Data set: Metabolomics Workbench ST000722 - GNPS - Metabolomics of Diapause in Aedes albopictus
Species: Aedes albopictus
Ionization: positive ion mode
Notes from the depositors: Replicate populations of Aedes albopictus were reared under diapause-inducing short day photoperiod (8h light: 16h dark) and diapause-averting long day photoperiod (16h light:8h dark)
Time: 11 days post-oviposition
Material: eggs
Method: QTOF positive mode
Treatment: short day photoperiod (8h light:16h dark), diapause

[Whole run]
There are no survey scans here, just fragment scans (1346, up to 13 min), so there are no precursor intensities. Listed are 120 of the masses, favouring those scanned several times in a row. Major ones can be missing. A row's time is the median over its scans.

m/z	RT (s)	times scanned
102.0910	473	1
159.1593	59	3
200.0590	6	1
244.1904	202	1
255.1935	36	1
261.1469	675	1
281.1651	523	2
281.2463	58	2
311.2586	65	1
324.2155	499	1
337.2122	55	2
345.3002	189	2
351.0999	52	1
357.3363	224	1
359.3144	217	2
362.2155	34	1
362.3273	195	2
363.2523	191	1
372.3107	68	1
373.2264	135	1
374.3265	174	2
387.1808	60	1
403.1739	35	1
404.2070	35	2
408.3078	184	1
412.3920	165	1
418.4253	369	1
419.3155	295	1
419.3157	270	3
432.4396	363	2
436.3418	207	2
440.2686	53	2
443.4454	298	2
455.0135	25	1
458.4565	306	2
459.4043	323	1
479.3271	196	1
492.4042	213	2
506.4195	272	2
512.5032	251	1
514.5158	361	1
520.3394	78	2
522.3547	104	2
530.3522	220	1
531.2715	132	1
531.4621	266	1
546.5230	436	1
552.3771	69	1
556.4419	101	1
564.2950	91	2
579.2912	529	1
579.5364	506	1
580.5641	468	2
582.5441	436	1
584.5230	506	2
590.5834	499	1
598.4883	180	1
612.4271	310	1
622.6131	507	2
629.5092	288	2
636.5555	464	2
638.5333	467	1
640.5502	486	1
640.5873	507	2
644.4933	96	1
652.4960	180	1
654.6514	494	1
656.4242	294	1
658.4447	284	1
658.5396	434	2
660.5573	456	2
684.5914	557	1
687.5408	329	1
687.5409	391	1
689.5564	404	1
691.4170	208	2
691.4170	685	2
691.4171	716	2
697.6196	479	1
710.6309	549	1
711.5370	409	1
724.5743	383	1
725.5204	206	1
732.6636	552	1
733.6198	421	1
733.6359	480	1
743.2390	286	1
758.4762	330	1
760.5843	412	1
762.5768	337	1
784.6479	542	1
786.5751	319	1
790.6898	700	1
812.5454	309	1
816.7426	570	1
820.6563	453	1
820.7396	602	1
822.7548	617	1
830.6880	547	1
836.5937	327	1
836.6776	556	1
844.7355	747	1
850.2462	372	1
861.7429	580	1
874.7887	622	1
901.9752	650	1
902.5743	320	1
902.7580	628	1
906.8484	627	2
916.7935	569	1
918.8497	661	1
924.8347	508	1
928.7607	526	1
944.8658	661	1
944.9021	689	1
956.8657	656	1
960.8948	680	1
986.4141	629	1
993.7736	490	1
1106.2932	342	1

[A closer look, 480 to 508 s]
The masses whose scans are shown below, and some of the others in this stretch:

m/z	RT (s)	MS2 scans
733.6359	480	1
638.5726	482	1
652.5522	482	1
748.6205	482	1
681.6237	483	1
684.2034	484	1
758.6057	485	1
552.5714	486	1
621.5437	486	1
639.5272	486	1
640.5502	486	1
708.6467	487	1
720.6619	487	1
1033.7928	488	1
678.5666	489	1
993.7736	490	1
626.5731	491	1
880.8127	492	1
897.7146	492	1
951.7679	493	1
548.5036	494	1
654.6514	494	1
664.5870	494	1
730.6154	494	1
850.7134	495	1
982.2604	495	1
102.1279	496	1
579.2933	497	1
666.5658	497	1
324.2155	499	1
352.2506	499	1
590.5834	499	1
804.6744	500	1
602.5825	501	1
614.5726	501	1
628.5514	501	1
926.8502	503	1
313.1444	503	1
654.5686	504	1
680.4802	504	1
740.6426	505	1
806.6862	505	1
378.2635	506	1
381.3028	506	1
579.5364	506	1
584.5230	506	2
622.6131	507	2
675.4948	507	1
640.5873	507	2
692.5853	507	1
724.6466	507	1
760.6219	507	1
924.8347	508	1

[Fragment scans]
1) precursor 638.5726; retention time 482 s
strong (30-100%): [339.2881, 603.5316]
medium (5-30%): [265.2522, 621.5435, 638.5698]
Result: diacylglycerol; DG 18:1_18:1; C39H72O5; [M+NH4]+. Double-bond positions are not determined.
Assigned peaks: 265.2522 = C18H33O+; 339.2881 = C21H39O3+; 603.5316 = C39H71O4+ (loss of H2O + NH3); 621.5435 = C39H73O5+ (loss of NH3); 638.5698 = precursor

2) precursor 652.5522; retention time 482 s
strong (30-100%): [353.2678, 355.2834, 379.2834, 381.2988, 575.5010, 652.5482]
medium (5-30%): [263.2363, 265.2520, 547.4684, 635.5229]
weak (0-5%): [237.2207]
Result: Ion C39H74NO6+, likely [M+NH4]+ of C39H70O6; structure open. (p = 0.98). Likely class: Glycerolipids.
Assigned peaks: 237.2207 = C16H29O+; 263.2363 = C18H31O+; 265.2520 = C18H33O+; 353.2678 = C21H37O4+; 355.2834 = C21H39O4+; 379.2834 = C23H39O4+; 381.2988 = C23H41O4+; 547.4684 = C35H63O4+; 575.5010 = C37H67O4+ (loss of C2H7NO2); 635.5229 = C39H71O6+ (loss of NH3); 652.5482 = precursor

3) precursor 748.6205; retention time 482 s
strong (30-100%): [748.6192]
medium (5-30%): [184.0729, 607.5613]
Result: Likely the lipid PC O-34:0 (C42H86NO7P, [M+H]+). (p = 0.87).
Assigned peaks: 184.0729 = C5H15NO4P+; 607.5613 = C39H75O4+; 748.6192 = precursor

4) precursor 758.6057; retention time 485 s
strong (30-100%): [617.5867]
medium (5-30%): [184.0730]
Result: Ion formula C43H85NO7P+; adduct and structure open. (p = 0.98).
Assigned peaks: 184.0730 = C5H15NO4P+; 617.5867 = C41H77O3+

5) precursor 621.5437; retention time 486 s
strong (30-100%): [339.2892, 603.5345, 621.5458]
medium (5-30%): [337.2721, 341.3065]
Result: Appears at about the same time as scan 1, and together they fit one molecule, C39H72O5, as [M+NH4]+ there and [M+H]+ here. That would make the ion C39H73O5+.
Assigned peaks: 337.2721 = C21H37O3+; 339.2892 = C21H39O3+; 341.3065 = C21H41O3+; 603.5345 = C39H71O4+ (loss of H2O); 621.5458 = precursor

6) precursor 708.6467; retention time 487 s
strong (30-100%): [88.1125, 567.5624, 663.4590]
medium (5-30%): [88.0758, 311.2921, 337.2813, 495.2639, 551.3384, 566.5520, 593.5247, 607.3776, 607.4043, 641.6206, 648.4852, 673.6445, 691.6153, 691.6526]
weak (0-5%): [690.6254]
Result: By mass alone: 88.1125 C5H14N+, 88.0758 C4H10NO+.

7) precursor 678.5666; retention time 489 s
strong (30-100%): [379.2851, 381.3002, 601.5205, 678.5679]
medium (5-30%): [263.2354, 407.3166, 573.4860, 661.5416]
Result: Tentative composition C41H76NO6+.
Assigned peaks: 263.2354 = C18H31O+; 379.2851 = C23H39O4+; 381.3002 = C23H41O4+; 407.3166 = C25H43O4+; 573.4860 = C37H65O4+; 601.5205 = C39H69O4+ (loss of C2H7NO2); 661.5416 = C41H73O6+ (loss of NH3); 678.5679 = precursor

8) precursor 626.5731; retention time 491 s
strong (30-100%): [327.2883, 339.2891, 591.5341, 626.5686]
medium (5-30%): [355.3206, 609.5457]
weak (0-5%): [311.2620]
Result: diacylglycerol; DG 17:0_18:1; C38H72O5; [M+NH4]+. Double-bond positions are not determined.
Assigned peaks: 327.2883 = C20H39O3+; 339.2891 = C21H39O3+; 355.3206 = C22H43O3+; 591.5341 = C38H71O4+ (loss of H2O + NH3); 609.5457 = C38H73O5+ (loss of NH3); 626.5686 = precursor

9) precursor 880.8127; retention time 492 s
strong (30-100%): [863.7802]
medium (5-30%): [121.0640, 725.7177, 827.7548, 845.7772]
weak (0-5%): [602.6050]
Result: Neutral losses: NH3 to 863.7802, H2O + NH3 to 845.7772.

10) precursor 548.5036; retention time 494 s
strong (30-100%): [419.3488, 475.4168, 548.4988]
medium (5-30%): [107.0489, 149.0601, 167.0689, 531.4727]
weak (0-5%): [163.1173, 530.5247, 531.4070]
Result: [M+NH4]+ of C35H62O3; probably Irganox 1076, CCCCCCCCCCCCCCCCCCOC(=O)CCc1cc(C(C)(C)C)c(O)c(C(C)(C)C)c1 or a near isomer. (p = 0.76).
Assigned peaks: 107.0489 = C7H7O+; 149.0601 = C9H9O2+; 167.0689 = C9H11O3+; 419.3488 = C27H47O3+; 475.4168 = C31H55O3+ (loss of C4H11N); 531.4727 = C35H63O3+ (loss of NH3); 548.4988 = precursor

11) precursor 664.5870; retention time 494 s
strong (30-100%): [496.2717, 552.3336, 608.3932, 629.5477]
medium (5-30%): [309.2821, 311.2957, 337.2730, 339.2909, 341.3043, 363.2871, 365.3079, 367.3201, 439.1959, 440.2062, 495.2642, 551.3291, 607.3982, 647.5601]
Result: [M+NH4]+ of DG 38:3, C41H74O5 (rule-based lipid annotation).
Assigned peaks: 311.2957 = C20H39O2+; 337.2730 = C21H37O3+; 341.3043 = C21H41O3+; 363.2871 = C23H39O3+; 365.3079 = C26H39N+•; 367.3201 = C23H43O3+; 629.5477 = C41H73O4+ (loss of H2O + NH3); 647.5601 = C41H75O5+ (loss of NH3)

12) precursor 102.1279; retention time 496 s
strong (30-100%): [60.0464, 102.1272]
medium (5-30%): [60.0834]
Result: Tentative composition C6H16N+.

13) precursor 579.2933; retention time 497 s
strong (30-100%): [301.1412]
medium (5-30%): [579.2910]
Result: Tentative composition C32H44NaO8+. This scan alone may not settle the call. (p = 0.80)

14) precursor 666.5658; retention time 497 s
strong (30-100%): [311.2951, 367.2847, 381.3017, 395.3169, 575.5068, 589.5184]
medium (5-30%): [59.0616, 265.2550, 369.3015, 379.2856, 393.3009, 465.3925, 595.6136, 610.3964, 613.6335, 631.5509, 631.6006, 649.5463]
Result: Tentative composition C40H76NO6+. (p = 0.85).
Assigned peaks: 311.2951 = C20H39O2+; 367.2847 = C22H39O4+; 369.3015 = C22H41O4+; 379.2856 = C23H39O4+; 381.3017 = C23H41O4+; 393.3009 = C24H41O4+; 395.3169 = C24H43O4+; 465.3925 = C29H53O4+; 589.5184 = C38H69O4+ (loss of C2H7NO2); 631.5509 = C40H73NO4+•

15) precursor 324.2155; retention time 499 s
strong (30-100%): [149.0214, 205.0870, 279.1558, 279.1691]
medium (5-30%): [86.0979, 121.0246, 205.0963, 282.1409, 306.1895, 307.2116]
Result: Ion formula C18H30NO4+; adduct and structure open. This scan alone may not settle the call.

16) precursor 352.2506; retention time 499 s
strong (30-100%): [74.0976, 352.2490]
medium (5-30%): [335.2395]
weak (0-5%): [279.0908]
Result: Ion formula C20H34NO4+; adduct and structure open. This scan alone may not settle the call.

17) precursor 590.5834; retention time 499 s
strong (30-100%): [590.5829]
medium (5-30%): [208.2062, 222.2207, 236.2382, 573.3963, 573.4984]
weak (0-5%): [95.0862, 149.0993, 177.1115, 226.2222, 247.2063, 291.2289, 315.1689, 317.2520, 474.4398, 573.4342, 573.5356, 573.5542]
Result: Neutral losses: NH3 to 573.5542. By mass alone: 95.0862 C7H11+.

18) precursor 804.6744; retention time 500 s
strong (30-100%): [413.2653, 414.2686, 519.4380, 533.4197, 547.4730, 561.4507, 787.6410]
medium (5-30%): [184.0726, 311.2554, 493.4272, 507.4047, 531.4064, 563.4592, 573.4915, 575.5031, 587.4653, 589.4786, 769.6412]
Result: Tentative composition C49H90NO7+.
Assigned peaks: 311.2554 = C19H35O3+; 413.2653 = C26H37O4+; 493.4272 = C31H57O4+; 507.4047 = C31H55O5+; 519.4380 = C33H59O4+; 531.4064 = C33H55O5+; 533.4197 = C33H57O5+; 547.4730 = C35H63O4+; 561.4507 = C35H61O5+; 575.5031 = C37H67O4+; 587.4653 = C37H63O5+; 589.4786 = C37H65O5+; 787.6410 = C49H87O7+ (loss of NH3)

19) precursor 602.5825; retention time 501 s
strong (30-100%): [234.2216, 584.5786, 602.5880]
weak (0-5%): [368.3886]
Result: Tentative composition C40H76NO2+. (p = 0.73).
Assigned peaks: 234.2216 = C16H28N+; 368.3886 = C24H50NO+; 584.5786 = C40H74NO+ (loss of H2O); 602.5880 = precursor

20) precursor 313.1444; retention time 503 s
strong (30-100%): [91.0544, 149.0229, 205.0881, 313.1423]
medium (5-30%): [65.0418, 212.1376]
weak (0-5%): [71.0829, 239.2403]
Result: Tentative composition C19H21O4+. Possibly formed in the source. (p = 0.80).
Assigned peaks: 91.0544 = C7H7+; 149.0229 = C8H5O3+; 313.1423 = precursor

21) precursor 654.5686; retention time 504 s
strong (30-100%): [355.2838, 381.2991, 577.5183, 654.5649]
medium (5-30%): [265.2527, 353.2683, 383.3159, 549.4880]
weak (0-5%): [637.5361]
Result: Ion C39H76NO6+, likely [M+NH4]+ of C39H72O6; structure open. (p = 0.97).
Assigned peaks: 265.2527 = C18H33O+; 353.2683 = C21H37O4+; 355.2838 = C21H39O4+; 381.2991 = C23H41O4+; 383.3159 = C23H43O4+; 549.4880 = C35H65O4+; 577.5183 = C37H69O4+ (loss of C2H7NO2); 637.5361 = C39H73O6+ (loss of NH3); 654.5649 = precursor

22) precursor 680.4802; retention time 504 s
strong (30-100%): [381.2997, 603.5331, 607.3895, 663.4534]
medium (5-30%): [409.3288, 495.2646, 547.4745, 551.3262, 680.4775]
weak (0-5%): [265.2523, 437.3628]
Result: Tentatively Tris(2,4-di-tert-butylphenyl)phosphate, CC(C)(C)c1ccc(OP(=O)(Oc2ccc(C(C)(C)C)cc2C(C)(C)C)Oc2ccc(C(C)(C)C)cc2C(C)(C)C)c(C(C)(C)C)c1 (C42H63O4P, [M+NH4]+). (p = 0.60).
Assigned peaks: 265.2523 = C18H33O+; 495.2646 = C30H40O4P+; 551.3262 = C34H48O4P+; 607.3895 = C38H56O4P+ (loss of C4H11N); 663.4534 = C42H64O4P+ (loss of NH3); 680.4775 = precursor
Ranked candidates for C42H63O4P [M+NH4]+: Tris(2,4-di-tert-butylphenyl)phosphate, CC(C)(C)c1ccc(OP(=O)(Oc2ccc(C(C)(C)C)cc2C(C)(C)C)Oc2ccc(C(C)(C)C)cc2C(C)(C)C)c(C(C)(C)C)c1 0.60; none of these 0.40

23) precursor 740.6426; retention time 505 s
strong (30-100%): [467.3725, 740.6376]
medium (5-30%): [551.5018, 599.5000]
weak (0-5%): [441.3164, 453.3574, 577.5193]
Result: Tentative composition C44H86NO7+.
Assigned peaks: 453.3574 = C27H49O5+; 467.3725 = C28H51O5+; 551.5018 = C35H67O4+; 577.5193 = C37H69O4+; 740.6376 = precursor

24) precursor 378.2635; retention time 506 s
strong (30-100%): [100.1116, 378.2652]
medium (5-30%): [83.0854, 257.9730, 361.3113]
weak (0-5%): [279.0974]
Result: Ion C22H36NO4+, likely [M+H]+ of C22H35NO4; structure open. (p = 0.92). Likely class: Benzene and substituted derivatives.
Assigned peaks: 83.0854 = C6H11+; 100.1116 = C6H14N+; 378.2652 = precursor

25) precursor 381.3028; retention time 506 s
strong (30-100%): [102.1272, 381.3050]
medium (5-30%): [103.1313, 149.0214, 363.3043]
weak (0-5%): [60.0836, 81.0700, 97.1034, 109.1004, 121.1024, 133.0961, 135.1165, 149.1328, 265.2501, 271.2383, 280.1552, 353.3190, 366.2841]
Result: By mass alone: 149.1328 C11H17+, 109.1004 C8H13+, 102.1272 C6H16N+, 81.0700 C6H9+.

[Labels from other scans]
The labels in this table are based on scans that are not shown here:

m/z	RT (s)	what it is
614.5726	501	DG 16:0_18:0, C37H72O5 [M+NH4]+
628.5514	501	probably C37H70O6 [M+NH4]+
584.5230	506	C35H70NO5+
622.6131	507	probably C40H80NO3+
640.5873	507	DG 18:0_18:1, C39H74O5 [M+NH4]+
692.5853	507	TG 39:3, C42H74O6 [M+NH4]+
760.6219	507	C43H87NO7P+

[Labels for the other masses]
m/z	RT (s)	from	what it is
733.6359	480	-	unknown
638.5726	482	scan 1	DG 18:1_18:1, C39H72O5 [M+NH4]+
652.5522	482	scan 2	probably C39H70O6 [M+NH4]+
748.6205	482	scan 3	likely PC O-34:0, C42H86NO7P [M+H]+
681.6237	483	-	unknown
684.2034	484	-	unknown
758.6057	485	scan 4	C43H85NO7P+
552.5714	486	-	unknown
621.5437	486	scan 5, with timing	probably [M+H]+ of the molecule that gives 638.5726 (DG 18:1_18:1)
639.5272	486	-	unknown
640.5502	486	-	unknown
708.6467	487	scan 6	unknown
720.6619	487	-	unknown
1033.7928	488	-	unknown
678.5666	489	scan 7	tentatively C41H76NO6+
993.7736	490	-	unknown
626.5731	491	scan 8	DG 17:0_18:1, C38H72O5 [M+NH4]+
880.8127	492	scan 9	unknown
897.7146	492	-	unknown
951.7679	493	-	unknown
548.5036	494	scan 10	likely Irganox 1076 or an isomer, C35H62O3 [M+NH4]+, usually a lab contaminant
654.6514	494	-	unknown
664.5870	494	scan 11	DG 38:3, C41H74O5 [M+NH4]+
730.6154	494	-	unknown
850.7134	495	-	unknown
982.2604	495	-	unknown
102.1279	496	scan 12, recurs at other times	tentatively C6H16N+ (perhaps background, or a peak's tail)
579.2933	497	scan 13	tentatively C32H44NaO8+
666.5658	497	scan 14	tentatively C40H76NO6+
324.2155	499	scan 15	probably C18H30NO4+
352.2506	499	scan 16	probably C20H34NO4+
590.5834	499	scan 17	unknown
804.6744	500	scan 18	tentatively C49H90NO7+
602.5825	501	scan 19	tentatively C40H76NO2+
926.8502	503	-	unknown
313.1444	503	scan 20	tentatively C19H21O4+
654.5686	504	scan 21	probably C39H72O6 [M+NH4]+
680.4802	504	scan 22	tentatively Tris(2,4-di-tert-butylphenyl)phosphate, C42H63O4P [M+NH4]+, usually a lab contaminant
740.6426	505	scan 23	tentatively C44H86NO7+
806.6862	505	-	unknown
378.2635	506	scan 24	probably C22H35NO4 [M+H]+
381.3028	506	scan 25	unknown
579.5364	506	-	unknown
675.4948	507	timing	probably [M+K]+ of the molecule that gives 654.5686 (C39H72O6)
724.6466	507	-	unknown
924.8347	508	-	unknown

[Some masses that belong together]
- At 482 s, 2 masses probably come from one molecule, DG 18:1_18:1 (C39H72O5): 638.5726 [M+NH4]+ and 621.5437 [M+H]+.
- At 504 s, 2 masses probably come from one molecule, C39H72O6: 654.5686 [M+NH4]+ and 675.4948 [M+K]+.